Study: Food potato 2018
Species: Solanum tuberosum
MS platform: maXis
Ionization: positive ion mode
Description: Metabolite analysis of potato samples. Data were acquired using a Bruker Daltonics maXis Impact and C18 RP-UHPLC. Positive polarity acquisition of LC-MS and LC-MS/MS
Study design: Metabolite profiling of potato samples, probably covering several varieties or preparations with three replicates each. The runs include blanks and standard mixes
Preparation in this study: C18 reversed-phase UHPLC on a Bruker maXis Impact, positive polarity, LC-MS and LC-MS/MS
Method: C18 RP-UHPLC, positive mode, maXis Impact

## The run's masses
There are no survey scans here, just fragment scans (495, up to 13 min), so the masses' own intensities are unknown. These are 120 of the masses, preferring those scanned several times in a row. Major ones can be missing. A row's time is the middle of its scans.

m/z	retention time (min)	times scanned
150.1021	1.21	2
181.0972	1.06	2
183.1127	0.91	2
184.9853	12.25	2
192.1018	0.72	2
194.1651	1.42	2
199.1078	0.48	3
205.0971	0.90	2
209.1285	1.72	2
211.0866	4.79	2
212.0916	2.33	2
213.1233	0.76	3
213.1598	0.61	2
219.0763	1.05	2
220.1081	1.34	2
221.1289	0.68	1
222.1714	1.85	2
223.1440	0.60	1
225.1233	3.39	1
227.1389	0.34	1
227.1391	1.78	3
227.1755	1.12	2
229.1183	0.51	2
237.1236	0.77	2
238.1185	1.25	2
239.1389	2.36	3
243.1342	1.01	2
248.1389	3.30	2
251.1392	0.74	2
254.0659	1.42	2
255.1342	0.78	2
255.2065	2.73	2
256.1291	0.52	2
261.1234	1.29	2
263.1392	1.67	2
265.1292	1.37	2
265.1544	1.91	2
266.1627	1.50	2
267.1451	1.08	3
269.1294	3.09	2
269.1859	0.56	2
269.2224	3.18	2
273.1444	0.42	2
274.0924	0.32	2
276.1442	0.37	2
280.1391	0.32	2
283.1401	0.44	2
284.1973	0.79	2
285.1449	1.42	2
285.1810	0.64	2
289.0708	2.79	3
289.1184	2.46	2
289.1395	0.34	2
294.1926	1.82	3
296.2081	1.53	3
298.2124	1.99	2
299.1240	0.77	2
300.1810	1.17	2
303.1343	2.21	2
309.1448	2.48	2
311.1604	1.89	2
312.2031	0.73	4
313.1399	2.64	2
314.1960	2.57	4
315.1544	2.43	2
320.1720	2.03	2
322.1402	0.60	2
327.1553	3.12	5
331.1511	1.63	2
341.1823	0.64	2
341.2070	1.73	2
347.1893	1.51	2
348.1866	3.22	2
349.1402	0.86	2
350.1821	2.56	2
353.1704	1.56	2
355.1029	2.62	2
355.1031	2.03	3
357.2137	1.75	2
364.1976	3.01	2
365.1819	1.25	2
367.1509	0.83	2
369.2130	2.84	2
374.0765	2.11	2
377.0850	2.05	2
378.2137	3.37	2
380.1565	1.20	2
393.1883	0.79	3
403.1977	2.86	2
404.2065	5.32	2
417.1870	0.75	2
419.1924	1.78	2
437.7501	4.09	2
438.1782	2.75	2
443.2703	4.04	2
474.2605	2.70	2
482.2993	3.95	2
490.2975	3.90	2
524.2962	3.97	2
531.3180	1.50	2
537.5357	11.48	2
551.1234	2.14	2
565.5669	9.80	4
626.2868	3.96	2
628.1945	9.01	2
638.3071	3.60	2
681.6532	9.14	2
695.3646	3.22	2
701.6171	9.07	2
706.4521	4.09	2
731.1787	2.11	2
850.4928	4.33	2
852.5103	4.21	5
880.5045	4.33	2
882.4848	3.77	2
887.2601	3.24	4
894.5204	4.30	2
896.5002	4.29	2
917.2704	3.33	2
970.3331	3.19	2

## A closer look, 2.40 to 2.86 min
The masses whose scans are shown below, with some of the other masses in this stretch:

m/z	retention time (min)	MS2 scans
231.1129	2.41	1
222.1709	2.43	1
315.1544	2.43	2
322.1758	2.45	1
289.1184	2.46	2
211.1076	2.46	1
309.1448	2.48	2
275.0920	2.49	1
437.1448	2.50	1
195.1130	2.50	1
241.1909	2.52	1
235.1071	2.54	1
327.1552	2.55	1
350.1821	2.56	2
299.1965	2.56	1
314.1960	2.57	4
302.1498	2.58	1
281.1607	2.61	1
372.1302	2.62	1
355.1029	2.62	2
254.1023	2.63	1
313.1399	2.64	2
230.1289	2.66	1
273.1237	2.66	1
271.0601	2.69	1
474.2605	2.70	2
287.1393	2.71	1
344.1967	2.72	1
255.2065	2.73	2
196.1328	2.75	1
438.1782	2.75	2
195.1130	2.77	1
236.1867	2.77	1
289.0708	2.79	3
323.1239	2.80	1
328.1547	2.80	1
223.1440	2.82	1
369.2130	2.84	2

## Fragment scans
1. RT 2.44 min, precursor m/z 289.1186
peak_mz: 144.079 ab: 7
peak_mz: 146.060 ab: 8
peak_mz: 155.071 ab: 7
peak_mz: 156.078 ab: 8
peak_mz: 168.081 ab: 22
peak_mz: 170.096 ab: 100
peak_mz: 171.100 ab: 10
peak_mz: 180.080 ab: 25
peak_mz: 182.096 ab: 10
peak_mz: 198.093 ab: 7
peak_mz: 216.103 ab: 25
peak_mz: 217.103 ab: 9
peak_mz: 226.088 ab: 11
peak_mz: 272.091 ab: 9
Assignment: Likely formula C15H16N2O4 ([M+H]+, ion C15H17N2O4+). (p = 0.97).
Possible structures for C15H16N2O4 [M+H]+ (probability):
  O=C(O)CCC1NC(C(=O)O)Cc2c1[nH]c1ccccc21: 0.49
  O=C(O)CCC1(C(=O)O)NCCc2c1[nH]c1ccccc21: 0.09
  not listed: 0.42
Peaks:
  146.060 C9H8NO+
  168.081 C12H10N+
  170.096 C12H12N+
  180.080 C13H10N+
  182.096 C13H12N+
  272.091 C15H14NO4+ (NH3 lost)

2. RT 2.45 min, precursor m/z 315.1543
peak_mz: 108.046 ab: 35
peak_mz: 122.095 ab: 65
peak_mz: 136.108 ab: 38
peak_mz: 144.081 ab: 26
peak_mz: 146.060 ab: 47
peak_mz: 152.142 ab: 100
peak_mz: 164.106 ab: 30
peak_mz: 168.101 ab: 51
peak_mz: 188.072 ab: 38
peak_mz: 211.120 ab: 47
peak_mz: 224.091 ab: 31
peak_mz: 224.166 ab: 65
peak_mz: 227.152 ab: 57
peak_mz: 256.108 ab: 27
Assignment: Precursor loses C3H9NO2 to 224.091. Small ions: 152.142 C10H18N+, 144.081 C10H10N+, 122.095 C8H12N+.

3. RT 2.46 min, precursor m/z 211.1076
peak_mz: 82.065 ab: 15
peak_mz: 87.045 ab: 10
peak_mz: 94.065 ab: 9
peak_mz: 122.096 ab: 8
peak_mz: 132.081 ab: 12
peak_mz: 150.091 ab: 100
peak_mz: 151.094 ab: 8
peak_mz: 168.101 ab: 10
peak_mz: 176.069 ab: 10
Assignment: Likely formula C10H14N2O3 ([M+H]+, ion C10H15N2O3+). (p = 1.00).
Peaks:
  82.065 C5H8N+
  94.065 C6H8N+
  122.096 C8H12N+ (C2H3NO3 lost)
  132.081 C9H10N+ (CH5NO3 lost)
  150.091 C9H12NO+ (CH3NO2 lost)
  168.101 C9H14NO2+ (HNCO lost)
  176.069 C10H10NO2+ (H2O + NH3 lost)

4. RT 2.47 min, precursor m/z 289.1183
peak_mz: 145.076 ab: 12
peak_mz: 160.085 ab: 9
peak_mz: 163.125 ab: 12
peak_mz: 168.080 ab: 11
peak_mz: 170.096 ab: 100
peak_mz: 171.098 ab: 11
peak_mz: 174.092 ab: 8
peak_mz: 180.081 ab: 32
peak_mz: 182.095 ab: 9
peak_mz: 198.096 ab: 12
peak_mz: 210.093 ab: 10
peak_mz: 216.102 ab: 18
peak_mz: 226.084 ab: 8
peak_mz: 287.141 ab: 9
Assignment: Likely formula C15H16N2O4 ([M+H]+, ion C15H17N2O4+). (p = 0.90).
Possible structures for C15H16N2O4 [M+H]+ (probability):
  O=C(O)CCC1NC(C(=O)O)Cc2c1[nH]c1ccccc21: 0.49
  O=C(O)CCC1(C(=O)O)NCCc2c1[nH]c1ccccc21: 0.09
  not listed: 0.42
Peaks:
  145.076 C9H9N2+
  168.080 C12H10N+
  170.096 C12H12N+
  180.081 C13H10N+
  182.095 C13H12N+
  216.102 C13H14NO2+ (C2H3NO2 lost)

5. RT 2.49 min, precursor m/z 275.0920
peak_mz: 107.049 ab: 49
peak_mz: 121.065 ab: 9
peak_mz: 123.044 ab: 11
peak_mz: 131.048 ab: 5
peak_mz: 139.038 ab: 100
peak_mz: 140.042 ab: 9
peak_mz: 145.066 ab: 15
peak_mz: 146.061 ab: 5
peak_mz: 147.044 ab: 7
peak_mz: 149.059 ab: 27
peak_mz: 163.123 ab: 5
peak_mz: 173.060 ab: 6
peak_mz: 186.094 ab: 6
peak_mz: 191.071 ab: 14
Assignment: [M+H]+ of C15H14O5. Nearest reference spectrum Afzelechin, Oc1ccc(C2Oc3cc(O)cc(O)c3CC2O)cc1; the fit is partial, so an isomer is as likely. (Flavonoids).
Peaks:
  107.049 C7H7O+
  121.065 C8H9O+
  123.044 C7H7O2+
  139.038 C7H7O3+
  147.044 C9H7O2+
  149.059 C9H9O2+
  173.060 C11H9O2+

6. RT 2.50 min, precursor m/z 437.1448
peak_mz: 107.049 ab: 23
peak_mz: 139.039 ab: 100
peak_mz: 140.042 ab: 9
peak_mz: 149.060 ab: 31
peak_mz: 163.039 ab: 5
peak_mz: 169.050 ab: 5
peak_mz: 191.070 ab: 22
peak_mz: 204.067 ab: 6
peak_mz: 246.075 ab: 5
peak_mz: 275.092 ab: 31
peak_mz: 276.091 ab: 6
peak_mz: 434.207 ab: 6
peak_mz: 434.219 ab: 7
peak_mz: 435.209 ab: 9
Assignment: [M+H]+ of C21H24O10: OCC1OC(Oc2cc(O)c3c(c2)OC(c2ccc(O)cc2)C(O)C3)C(O)C(O)C1O, or an isomer much like it. (p = 0.92). Likely class: Flavonoids.
Possible structures for C21H24O10 [M+H]+ (probability):
  OCC1OC(Oc2cc(O)c3c(c2)OC(c2ccc(O)cc2)C(O)C3)C(O)C(O)C1O: 0.38
  epiafzelechin 3-o-beta-d-allopyranoside, OCC1OC(OC2Cc3c(O)cc(O)cc3OC2c2ccc(O)cc2)C(O)C(O)C1O: 0.07
  OCC1OC(Oc2cc(O)cc3c2CC(O)C(c2ccc(O)cc2)O3)C(O)C(O)C1O: 0.04
  OCC1OC(Oc2ccc(C3Oc4cc(O)cc(O)c4CC3O)cc2)C(O)C(O)C1O: 0.04
  not listed: 0.47
Peaks:
  107.049 C7H7O+
  139.039 C7H7O3+
  149.060 C9H9O2+
  163.039 C9H7O3+
  169.050 C8H9O4+
  191.070 C11H11O3+
  275.092 C15H15O5+

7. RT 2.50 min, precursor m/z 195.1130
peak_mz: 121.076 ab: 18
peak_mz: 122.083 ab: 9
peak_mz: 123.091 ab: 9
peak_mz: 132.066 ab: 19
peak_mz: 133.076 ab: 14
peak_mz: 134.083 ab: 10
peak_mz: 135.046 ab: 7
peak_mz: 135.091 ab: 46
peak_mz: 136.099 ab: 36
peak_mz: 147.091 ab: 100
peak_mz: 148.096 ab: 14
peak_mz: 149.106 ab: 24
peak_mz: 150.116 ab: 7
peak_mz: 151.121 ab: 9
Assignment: The ion is C10H15N2O2+. (p = 0.99).
Peaks:
  121.076 C7H9N2+ (C3H6O2 lost)
  123.091 C7H11N2+ (C3H4O2 lost)
  133.076 C8H9N2+ (C2H6O2 lost)
  135.091 C8H11N2+ (C2H4O2 lost)
  136.099 C8H12N2+•
  147.091 C9H11N2+ (CH4O2 lost)
  149.106 C9H13N2+ (CH2O2 lost)

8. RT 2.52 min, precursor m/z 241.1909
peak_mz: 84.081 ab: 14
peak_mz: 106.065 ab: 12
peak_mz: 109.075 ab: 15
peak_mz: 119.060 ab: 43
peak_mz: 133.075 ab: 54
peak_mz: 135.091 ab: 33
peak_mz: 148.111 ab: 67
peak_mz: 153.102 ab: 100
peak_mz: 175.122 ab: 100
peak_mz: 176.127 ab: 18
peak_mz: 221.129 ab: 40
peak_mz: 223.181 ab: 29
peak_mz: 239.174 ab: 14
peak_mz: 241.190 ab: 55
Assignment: Likely formula C13H24N2O2 ([M+H]+, ion C13H25N2O2+). (p = 0.78).
Peaks:
  84.081 C5H10N+
  106.065 C7H8N+
  109.075 C6H9N2+
  119.060 C7H7N2+
  148.111 C10H14N+
  153.102 C8H13N2O+ (C5H12O lost)
  175.122 C11H15N2+
  223.181 C13H23N2O+ (H2O lost)
  241.190 precursor

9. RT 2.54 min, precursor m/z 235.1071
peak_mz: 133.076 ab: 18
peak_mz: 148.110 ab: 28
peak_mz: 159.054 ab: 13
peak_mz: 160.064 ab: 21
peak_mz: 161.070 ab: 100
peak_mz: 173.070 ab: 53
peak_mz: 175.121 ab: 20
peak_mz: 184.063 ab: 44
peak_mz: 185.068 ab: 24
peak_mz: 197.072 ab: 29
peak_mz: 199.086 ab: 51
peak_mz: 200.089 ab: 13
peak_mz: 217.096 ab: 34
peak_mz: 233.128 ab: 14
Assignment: Ranked ion formulas (unconfirmed): C12H15N2O3+, score 0.89. If right, neutral C12H14N2O3, [M+H]+. Under C12H15N2O3+: assigned ions: 217.096 C12H13N2O2+, 199.086 C12H11N2O+, 173.070 C10H9N2O+, 161.070 C9H9N2O+, 133.076 C8H9N2+. Precursor loses H2O to 217.096, 2 H2O to 199.086.

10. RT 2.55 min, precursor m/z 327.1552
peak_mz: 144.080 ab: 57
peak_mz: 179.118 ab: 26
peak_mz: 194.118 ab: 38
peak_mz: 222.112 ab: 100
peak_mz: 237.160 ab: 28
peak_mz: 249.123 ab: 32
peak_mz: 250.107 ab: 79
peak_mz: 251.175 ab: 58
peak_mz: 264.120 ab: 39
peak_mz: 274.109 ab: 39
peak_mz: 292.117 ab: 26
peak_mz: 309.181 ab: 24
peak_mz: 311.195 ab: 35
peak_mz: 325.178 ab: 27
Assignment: Ranked ion formulas (unconfirmed): C15H23N2O6+, score 0.14. Precursor loses H2O + NH3 to 292.117. Small ions: 144.080 C10H10N+.

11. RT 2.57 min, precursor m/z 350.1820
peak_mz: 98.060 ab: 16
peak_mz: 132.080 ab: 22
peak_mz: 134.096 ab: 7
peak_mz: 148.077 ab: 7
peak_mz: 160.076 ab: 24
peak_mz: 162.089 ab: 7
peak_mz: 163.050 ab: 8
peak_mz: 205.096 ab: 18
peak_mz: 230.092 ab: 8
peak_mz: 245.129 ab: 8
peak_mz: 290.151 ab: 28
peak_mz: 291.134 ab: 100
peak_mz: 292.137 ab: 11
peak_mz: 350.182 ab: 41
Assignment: Likely formula C16H23N5O4 ([M+H]+, ion C16H24N5O4+). (p = 0.80).
Peaks:
  98.060 C5H8NO+
  132.080 C9H10N+
  134.096 C9H12N+
  160.076 C10H10NO+
  163.050 C8H7N2O2+
  205.096 C11H13N2O2+
  230.092 C12H12N3O2+
  245.129 C14H17N2O2+
  290.151 C15H20N3O3+ (CH4N2O lost)
  291.134 C15H19N2O4+ (CH5N3 lost)
  350.182 precursor

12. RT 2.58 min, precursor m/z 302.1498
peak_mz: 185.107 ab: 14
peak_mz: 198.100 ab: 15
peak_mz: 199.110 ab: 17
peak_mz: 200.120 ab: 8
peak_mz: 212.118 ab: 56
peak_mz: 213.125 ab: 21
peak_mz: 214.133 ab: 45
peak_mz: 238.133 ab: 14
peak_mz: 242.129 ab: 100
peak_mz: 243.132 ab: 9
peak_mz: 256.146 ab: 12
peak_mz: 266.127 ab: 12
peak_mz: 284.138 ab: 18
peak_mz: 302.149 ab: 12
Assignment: Likely formula C16H19N3O3 ([M+H]+, ion C16H20N3O3+). (p = 0.86).
Peaks:
  185.107 C12H13N2+
  198.100 C9H14N2O3+•
  212.118 C13H14N3+ (C3H6O3 lost)
  213.125 C13H15N3+•
  214.133 C13H16N3+ (C3H4O3 lost)
  238.133 C15H16N3+ (CH2O2 + H2O lost)
  242.129 C14H16N3O+ (C2H4O2 lost)
  266.127 C16H16N3O+ (2 H2O lost)
  284.138 C16H18N3O2+ (H2O lost)
  302.149 precursor

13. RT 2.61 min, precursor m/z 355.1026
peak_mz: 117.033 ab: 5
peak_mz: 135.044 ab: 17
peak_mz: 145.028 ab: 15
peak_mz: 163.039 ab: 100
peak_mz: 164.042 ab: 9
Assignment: Level 2: Chlorogenic Acid | C16H18O9 | [M+H]+ | OC1C(O)CC(O)(C(=O)O)CC1OC(=O)C=Cc1ccc(O)c(O)c1 Could also be Cryptochlorogenic acid (O=C(C=Cc1ccc(O)c(O)c1)OC1C(O)CC(O)(C(=O)O)CC1O). (Organic oxygen compounds / Organooxygen compounds).
Peaks:
  117.033 C8H5O+
  135.044 C8H7O2+
  145.028 C9H5O2+
  163.039 C9H7O3+

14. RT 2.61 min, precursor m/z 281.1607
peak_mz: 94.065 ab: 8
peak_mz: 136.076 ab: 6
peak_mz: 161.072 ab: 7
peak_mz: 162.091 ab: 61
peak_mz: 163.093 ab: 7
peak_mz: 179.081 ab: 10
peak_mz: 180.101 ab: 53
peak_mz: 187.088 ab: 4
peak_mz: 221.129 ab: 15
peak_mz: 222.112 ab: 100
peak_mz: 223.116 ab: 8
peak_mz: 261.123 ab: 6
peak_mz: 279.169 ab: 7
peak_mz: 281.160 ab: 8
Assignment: Ranked ion formulas (unconfirmed): C13H21N4O3+, score 0.88. If right, neutral C13H20N4O3, [M+H]+. Under C13H21N4O3+: peaks explained: 222.112 C12H16NO3+, 221.129 C12H17N2O2+, 180.101 C10H14NO2+, 179.081 C9H11N2O2+, 162.091 C10H12NO+, 136.076 C8H10NO+, 94.065 C6H8N+.

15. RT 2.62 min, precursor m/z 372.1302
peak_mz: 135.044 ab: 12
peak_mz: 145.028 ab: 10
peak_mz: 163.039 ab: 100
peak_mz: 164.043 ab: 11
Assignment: Appears at about the same time as scan 13, and together they fit one molecule, C16H18O9, as [M+H]+ there and [M+NH4]+ here. The ion is then C16H22NO9+.
Peaks:
  135.044 C8H7O2+
  145.028 C9H5O2+
  163.039 C9H7O3+

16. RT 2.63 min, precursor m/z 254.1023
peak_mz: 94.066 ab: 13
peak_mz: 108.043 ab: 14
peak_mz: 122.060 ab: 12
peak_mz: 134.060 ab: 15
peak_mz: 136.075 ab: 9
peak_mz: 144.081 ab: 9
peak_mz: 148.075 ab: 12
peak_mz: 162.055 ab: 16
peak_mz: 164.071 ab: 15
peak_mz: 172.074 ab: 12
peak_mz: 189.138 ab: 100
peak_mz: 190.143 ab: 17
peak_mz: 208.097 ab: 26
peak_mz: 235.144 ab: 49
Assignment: Ion formula probably C12H16NO5+. Much of the strong signal is not assigned to this ion.

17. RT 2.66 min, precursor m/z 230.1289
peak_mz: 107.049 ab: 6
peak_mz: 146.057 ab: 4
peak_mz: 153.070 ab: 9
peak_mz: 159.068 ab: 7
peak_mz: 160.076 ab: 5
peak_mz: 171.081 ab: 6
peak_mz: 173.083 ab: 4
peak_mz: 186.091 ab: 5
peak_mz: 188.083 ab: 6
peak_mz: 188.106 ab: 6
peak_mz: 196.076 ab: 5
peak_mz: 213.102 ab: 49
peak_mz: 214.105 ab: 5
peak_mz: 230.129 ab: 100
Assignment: Likely formula C13H15N3O ([M+H]+, ion C13H16N3O+). (p = 0.95).
Peaks:
  107.049 C7H7O+
  153.070 C12H9+ (CH7N3O lost)
  159.068 C10H9NO+•
  160.076 C10H10NO+ (C3H6N2 lost)
  171.081 C12H11O+ (CH5N3 lost)
  186.091 C12H12NO+ (CH4N2 lost)
  188.083 C10H10N3O+ (C3H6 lost)
  188.106 C12H14NO+ (CH2N2 lost)
  213.102 C13H13N2O+ (NH3 lost)
  230.129 precursor

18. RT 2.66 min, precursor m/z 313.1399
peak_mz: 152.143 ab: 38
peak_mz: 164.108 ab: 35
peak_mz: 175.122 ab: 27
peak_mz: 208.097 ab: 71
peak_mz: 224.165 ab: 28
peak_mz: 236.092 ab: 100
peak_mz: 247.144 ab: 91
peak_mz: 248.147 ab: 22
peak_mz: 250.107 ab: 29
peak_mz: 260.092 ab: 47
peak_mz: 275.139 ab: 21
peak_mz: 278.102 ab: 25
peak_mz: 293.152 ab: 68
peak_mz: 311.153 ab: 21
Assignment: Likely formula C14H20N2O6 ([M+H]+, ion C14H21N2O6+). This scan alone may not settle the call. (p = 0.70).
Peaks:
  152.143 C10H18N+
  175.122 C11H15N2+
  208.097 C11H14NO3+
  236.092 C12H14NO4+ (C2H7NO2 lost)
  250.107 C13H16NO4+ (CH5NO2 lost)
  260.092 C14H14NO4+ (2 H2O + NH3 lost)
  278.102 C14H16NO5+ (H2O + NH3 lost)

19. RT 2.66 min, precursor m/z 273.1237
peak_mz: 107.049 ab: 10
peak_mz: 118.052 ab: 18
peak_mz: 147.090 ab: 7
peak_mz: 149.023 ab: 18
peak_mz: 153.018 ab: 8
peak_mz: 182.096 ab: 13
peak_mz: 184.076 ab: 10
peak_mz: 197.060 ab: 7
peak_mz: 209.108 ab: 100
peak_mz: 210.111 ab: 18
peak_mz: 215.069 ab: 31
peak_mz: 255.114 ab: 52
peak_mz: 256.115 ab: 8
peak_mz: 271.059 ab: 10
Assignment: Likely formula C15H16N2O3 ([M+H]+, ion C15H17N2O3+). (p = 0.77).
Peaks:
  107.049 C7H7O+
  118.052 C7H6N2+•
  149.023 C8H5O3+
  182.096 C13H12N+ (C2H5NO3 lost)
  184.076 C12H10NO+ (C3H7NO2 lost)
  197.060 C13H9O2+ (C2H8N2O lost)
  209.108 C14H13N2+ (CH2O2 + H2O lost)
  215.069 C13H11O3+ (C2H6N2 lost)

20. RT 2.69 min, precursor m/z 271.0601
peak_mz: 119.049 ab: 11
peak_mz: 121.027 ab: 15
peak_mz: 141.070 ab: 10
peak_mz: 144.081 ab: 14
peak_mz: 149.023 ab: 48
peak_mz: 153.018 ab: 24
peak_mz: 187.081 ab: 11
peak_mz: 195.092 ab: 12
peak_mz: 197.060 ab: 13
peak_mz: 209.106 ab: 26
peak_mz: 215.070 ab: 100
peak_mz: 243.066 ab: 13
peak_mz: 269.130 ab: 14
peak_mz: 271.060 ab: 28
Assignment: The ion is C15H11O5+. (p = 1.00).
Peaks:
  119.049 C8H7O+
  141.070 C11H9+
  149.023 C8H5O3+
  153.018 C7H5O4+
  197.060 C13H9O2+ (C2H2O3 lost)
  215.070 C13H11O3+ (C2O2 lost)
  243.066 C14H11O4+ (CO lost)
  271.060 precursor

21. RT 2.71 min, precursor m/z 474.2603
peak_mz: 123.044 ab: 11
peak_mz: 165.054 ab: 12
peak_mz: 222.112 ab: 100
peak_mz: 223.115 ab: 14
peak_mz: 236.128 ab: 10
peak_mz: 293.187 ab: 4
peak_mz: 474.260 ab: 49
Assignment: Likely Di-dihydrocaffeoyl spermidine, O=C(CCc1ccc(O)c(O)c1)NCCCCNCCCNC(=O)CCc1ccc(O)c(O)c1 (C25H35N3O6, [M+H]+). (p = 0.81). Likely class: Phenols.
Possible structures for C25H35N3O6 [M+H]+ (probability):
  Di-dihydrocaffeoyl spermidine, O=C(CCc1ccc(O)c(O)c1)NCCCCNCCCNC(=O)CCc1ccc(O)c(O)c1: 0.81
  NCCCCN(CCCNC(=O)CCc1ccc(O)c(O)c1)C(=O)CCc1ccc(O)c(O)c1: 0.06
  NCCCNCCCCN(C(=O)CCc1ccc(O)c(O)c1)C(=O)CCc1ccc(O)c(O)c1: 0.03
  NCCCN(CCCCNC(=O)CCc1ccc(O)c(O)c1)C(=O)CCc1ccc(O)c(O)c1: 0.03
  not listed: 0.07
Peaks:
  123.044 C7H7O2+ (*Cc1ccc(O)c(O)c1)
  165.054 C9H9O3+ (*C(=O)CCc1ccc(O)c(O)c1)
  222.112 C12H16NO3+ (*CCCNC(=O)CCc1ccc(O)c(O)c1)
  236.128 C13H18NO3+ (*CCCCNC(=O)CCc1ccc(O)c(O)c1)
  293.187 C16H25N2O3+
  474.260 precursor

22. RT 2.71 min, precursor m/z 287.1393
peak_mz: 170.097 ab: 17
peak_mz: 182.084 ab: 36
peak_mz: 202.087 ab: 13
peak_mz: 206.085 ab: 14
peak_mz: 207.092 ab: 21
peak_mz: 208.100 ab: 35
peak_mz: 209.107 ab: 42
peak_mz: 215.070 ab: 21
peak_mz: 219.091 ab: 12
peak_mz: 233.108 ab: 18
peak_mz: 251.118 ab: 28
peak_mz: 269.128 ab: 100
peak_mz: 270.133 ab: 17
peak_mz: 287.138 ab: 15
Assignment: Likely formula C16H18N2O3 ([M+H]+, ion C16H19N2O3+). (p = 0.97). Likely class: Harmala alkaloids.
Possible structures for C16H18N2O3 [M+H]+ (probability):
  5-(9H-pyrido[3,4-b]indol-1-yl)pentane-1,2,5-triol, OCC(O)CCC(O)c1nccc2c1[nH]c1ccccc12 (in silico): 0.07
  CC(C(O)CO)C(O)c1nccc2c1[nH]c1ccccc12 (in silico): 0.05
  OCC(O)C(O)CCc1nccc2c1[nH]c1ccccc12 (in silico): 0.03
  not listed: 0.85
Peaks:
  170.097 C12H12N+
  182.084 C12H10N2+•
  202.087 C12H12NO2+ (C4H7NO lost)
  206.085 C14H10N2+•
  207.092 C14H11N2+
  208.100 C14H12N2+•
  209.107 C14H13N2+ (C2H6O3 lost)
  215.070 C13H11O3+ (C3H8N2 lost)
  219.091 C15H11N2+
  233.108 C16H13N2+ (3 H2O lost)
  251.118 C16H15N2O+ (2 H2O lost)
  269.128 C16H17N2O2+ (H2O lost)
  287.138 precursor

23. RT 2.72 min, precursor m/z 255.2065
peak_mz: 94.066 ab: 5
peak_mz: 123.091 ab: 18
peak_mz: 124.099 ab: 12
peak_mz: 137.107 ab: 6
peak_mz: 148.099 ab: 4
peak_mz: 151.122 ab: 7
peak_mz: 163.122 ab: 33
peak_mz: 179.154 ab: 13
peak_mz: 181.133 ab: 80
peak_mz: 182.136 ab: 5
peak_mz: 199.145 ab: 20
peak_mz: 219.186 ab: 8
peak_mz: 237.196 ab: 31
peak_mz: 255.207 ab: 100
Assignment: The ion is C14H27N2O2+. (p = 0.93).
Peaks:
  94.066 C6H8N+
  123.091 C7H11N2+
  137.107 C8H13N2+
  151.122 C9H15N2+
  179.154 C11H19N2+ (C3H8O2 lost)
  181.133 C10H17N2O+ (C4H10O lost)
  199.145 C10H19N2O2+ (C4H8 lost)
  219.186 C14H23N2+ (2 H2O lost)
  237.196 C14H25N2O+ (H2O lost)
  255.207 precursor

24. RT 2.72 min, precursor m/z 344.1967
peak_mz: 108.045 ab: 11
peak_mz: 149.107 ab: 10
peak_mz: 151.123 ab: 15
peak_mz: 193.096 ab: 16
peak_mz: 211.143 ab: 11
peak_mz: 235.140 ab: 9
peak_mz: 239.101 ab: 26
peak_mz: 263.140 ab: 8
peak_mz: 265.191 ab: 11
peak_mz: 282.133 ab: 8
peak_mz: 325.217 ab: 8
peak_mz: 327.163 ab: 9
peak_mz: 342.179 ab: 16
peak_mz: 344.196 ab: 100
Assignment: Small ions: 151.123 C9H15N2+, 149.107 C9H13N2+.

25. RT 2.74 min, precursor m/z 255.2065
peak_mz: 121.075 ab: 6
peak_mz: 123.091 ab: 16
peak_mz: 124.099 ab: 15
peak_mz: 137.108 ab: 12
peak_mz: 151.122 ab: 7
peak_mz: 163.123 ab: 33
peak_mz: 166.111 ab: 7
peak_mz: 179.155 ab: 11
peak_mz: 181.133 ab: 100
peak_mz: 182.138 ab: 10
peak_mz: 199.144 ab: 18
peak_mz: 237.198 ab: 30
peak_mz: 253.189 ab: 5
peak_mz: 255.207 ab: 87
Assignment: The ion is C14H27N2O2+. (p = 0.93).
Peaks:
  121.075 C7H9N2+
  123.091 C7H11N2+
  137.108 C8H13N2+
  151.122 C9H15N2+
  179.155 C11H19N2+ (C3H8O2 lost)
  181.133 C10H17N2O+ (C4H10O lost)
  199.144 C10H19N2O2+ (C4H8 lost)
  255.207 precursor

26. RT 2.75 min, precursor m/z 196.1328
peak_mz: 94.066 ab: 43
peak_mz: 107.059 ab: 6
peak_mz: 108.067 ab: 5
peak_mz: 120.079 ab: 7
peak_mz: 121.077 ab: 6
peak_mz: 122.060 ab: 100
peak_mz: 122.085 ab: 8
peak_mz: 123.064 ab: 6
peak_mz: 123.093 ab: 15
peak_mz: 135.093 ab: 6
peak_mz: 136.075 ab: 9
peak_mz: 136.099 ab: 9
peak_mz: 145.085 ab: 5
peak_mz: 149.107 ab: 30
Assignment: The ion is C11H18NO2+. (p = 0.97).
Peaks:
  94.066 C6H8N+
  122.060 C7H8NO+ (C4H10O lost)
  136.075 C8H10NO+ (C3H8O lost)

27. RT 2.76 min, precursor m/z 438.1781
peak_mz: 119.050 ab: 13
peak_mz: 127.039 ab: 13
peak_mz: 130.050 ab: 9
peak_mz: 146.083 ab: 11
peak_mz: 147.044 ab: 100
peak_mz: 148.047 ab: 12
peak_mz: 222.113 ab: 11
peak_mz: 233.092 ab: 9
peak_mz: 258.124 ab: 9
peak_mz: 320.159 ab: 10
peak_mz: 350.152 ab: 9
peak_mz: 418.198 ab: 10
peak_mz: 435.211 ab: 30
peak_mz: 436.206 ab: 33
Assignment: Likely formula C21H24O9 ([M+NH4]+, ion C21H28NO9+). This scan alone may not settle the call. (p = 0.72).
Peaks:
  127.039 C6H7O3+
  147.044 C9H7O2+
  222.113 C12H16NO3+

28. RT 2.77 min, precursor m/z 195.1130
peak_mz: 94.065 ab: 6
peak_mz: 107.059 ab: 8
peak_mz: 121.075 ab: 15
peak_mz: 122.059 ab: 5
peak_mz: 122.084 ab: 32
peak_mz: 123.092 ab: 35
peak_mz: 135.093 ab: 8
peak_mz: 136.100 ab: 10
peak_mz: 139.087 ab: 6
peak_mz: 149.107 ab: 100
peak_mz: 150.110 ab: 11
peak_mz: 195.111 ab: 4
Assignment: Likely formula C10H14N2O2 ([M+H]+, ion C10H15N2O2+). (p = 0.96). Likely class: Diazines.
Possible structures for C10H14N2O2 [M+H]+ (probability):
  4-(5,6-dimethylpyrazin-2-yl)butanoic acid, Cc1ncc(CCCC(=O)O)nc1C: 0.10
  Cc1cnc(C)c(CCCC(=O)O)n1 (in silico): 0.07
  Cc1cnc(CCCC(=O)O)c(C)n1 (in silico): 0.04
  not listed: 0.79
Peaks:
  94.065 C6H8N+
  107.059 C6H7N2+ (C4H8O2 lost)
  121.075 C7H9N2+ (C3H6O2 lost)
  122.059 C7H8NO+ (C3H7NO lost)
  122.084 C7H10N2+•
  123.092 C7H11N2+ (C3H4O2 lost)
  136.100 C8H12N2+•
  139.087 C7H11N2O+ (C3H4O lost)
  149.107 C9H13N2+ (CH2O2 lost)
  195.111 precursor

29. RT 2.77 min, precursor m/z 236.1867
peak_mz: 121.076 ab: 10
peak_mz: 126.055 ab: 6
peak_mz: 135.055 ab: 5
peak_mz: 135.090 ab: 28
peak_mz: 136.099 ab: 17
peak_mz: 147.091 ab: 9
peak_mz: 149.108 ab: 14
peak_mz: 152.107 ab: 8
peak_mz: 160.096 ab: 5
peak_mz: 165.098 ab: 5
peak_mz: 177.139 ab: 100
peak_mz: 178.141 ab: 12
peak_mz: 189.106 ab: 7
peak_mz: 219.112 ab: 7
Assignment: Ion formula probably C12H22N5+. This spectrum alone may not be enough to confirm it. (p = 0.57).
Peaks:
  121.076 C7H9N2+
  136.099 C8H12N2+•
  147.091 C9H11N2+ (C3H11N3 lost)
  177.139 C11H17N2+ (CH5N3 lost)

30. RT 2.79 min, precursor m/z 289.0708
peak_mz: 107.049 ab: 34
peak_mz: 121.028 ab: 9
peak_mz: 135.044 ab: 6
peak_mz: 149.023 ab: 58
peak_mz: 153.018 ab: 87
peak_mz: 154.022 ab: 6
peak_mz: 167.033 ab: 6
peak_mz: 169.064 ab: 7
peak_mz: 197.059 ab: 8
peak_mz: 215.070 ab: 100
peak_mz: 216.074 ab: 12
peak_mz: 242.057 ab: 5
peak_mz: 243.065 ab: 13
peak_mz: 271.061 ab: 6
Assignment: [M+H]+ of Dihydrokaempferol (C15H12O6); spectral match. O=C1c2c(O)cc(O)cc2OC(c2ccc(O)cc2)C1O. Compound class: Flavonoids.
Peaks:
  107.049 C7H7O+
  121.028 C7H5O2+
  135.044 C8H7O2+
  149.023 C8H5O3+
  153.018 C7H5O4+
  167.033 C8H7O4+
  169.064 C12H9O+
  197.059 C13H9O2+ (C2H4O4 lost)
  215.070 C13H11O3+ (C2H2O3 lost)
  243.065 C14H11O4+ (CH2O2 lost)

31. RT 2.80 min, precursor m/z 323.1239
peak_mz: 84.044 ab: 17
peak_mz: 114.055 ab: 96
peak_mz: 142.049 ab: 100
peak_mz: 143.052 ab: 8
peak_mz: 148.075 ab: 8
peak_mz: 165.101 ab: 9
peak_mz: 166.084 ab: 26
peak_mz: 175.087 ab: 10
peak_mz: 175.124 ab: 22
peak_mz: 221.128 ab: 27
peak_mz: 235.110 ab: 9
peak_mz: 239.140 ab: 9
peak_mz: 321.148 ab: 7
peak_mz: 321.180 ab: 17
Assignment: Likely formula C15H18N2O6 ([M+H]+, ion C15H19N2O6+). (p = 0.85). Likely class: Carboxylic acids and derivatives.
Peaks:
  84.044 C4H6NO+
  114.055 C5H8NO2+
  142.049 C6H8NO3+
  148.075 C9H10NO+
  165.101 C9H13N2O+
  175.087 C10H11N2O+
  175.124 C11H15N2+
  221.128 C12H17N2O2+

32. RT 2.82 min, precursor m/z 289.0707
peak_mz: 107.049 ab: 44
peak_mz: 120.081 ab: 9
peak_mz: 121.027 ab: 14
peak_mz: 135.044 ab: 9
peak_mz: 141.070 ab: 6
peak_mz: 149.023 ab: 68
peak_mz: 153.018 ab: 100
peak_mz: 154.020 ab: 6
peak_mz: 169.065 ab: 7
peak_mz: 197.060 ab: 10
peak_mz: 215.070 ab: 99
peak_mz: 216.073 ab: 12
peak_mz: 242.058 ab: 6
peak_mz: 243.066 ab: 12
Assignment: Dihydrokaempferol, C15H12O6, [M+H]+, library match (level 2). SMILES O=C1c2c(O)cc(O)cc2OC(c2ccc(O)cc2)C1O. Compound class: Phenylpropanoids and polyketides / Flavonoids.
Peaks:
  107.049 C7H7O+
  135.044 C8H7O2+
  149.023 C8H5O3+
  153.018 C7H5O4+
  169.065 C12H9O+
  197.060 C13H9O2+ (C2H4O4 lost)
  215.070 C13H11O3+ (C2H2O3 lost)
  243.066 C14H11O4+ (CH2O2 lost)

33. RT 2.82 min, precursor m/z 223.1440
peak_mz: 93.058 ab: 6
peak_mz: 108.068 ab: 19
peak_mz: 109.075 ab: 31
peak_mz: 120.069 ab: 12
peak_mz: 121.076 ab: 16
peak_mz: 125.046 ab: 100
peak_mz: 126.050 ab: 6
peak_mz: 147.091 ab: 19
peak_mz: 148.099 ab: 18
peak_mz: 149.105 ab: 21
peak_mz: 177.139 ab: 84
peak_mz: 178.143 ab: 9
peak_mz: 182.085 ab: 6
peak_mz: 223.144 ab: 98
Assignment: The ion is C12H19N2O2+. (p = 1.00). Likely class: Carboxylic acids and derivatives.
Peaks:
  108.068 C6H8N2+•
  109.075 C6H9N2+
  120.069 C7H8N2+•
  121.076 C7H9N2+
  125.046 C6H7NO2+•
  147.091 C9H11N2+ (C3H8O2 lost)
  148.099 C9H12N2+•
  177.139 C11H17N2+ (CH2O2 lost)
  223.144 precursor

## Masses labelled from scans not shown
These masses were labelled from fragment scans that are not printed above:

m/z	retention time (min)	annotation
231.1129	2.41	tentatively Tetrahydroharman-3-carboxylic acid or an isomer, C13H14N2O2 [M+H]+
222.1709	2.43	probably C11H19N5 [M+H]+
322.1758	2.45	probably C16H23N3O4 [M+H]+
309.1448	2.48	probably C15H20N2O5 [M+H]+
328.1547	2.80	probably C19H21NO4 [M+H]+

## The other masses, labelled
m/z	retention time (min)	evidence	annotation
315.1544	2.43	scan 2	unlabelled
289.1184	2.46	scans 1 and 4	probably C15H16N2O4 [M+H]+
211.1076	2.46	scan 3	probably C10H14N2O3 [M+H]+
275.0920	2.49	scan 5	tentatively Afzelechin or an isomer, C15H14O5 [M+H]+
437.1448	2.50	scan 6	OCC1OC(Oc2cc(O)c3c(c2)OC(c2ccc(O)cc2)C(O)C3)C(O)C(O)C1O or an isomer, C21H24O10 [M+H]+
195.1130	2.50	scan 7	C10H15N2O2+
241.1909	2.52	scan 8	probably C13H24N2O2 [M+H]+
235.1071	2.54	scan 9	unlabelled
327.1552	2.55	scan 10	unlabelled
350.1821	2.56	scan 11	probably C16H23N5O4 [M+H]+
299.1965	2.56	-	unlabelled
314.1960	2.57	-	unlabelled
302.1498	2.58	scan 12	probably C16H19N3O3 [M+H]+
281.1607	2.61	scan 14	unlabelled
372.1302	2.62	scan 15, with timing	probably [M+NH4]+ of the molecule that gives 355.1029 (putatively Chlorogenic Acid or an isomer)
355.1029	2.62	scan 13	putatively Chlorogenic Acid or an isomer, C16H18O9 [M+H]+
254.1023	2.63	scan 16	tentatively C12H16NO5+ (the spectrum may be mixed)
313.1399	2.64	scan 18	probably C14H20N2O6 [M+H]+
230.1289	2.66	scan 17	probably C13H15N3O [M+H]+
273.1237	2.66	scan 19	probably C15H16N2O3 [M+H]+
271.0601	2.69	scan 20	C15H11O5+
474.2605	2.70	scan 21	likely Di-dihydrocaffeoyl spermidine, C25H35N3O6 [M+H]+
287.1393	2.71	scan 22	probably C16H18N2O3 [M+H]+
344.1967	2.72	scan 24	unlabelled
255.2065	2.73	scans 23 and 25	C14H27N2O2+
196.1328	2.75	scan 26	C11H18NO2+
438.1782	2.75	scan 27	probably C21H24O9 [M+NH4]+
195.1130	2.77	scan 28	probably C10H14N2O2 [M+H]+
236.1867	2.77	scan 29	tentatively C12H22N5+
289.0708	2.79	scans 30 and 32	putatively Dihydrokaempferol, C15H12O6 [M+H]+
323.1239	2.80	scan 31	probably C15H18N2O6 [M+H]+
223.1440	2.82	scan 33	C12H19N2O2+
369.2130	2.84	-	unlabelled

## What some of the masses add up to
- At 2.62 min, 2 masses probably come from one molecule, putatively Chlorogenic Acid or an isomer (C16H18O9): 355.1029 [M+H]+ and 372.1302 [M+NH4]+.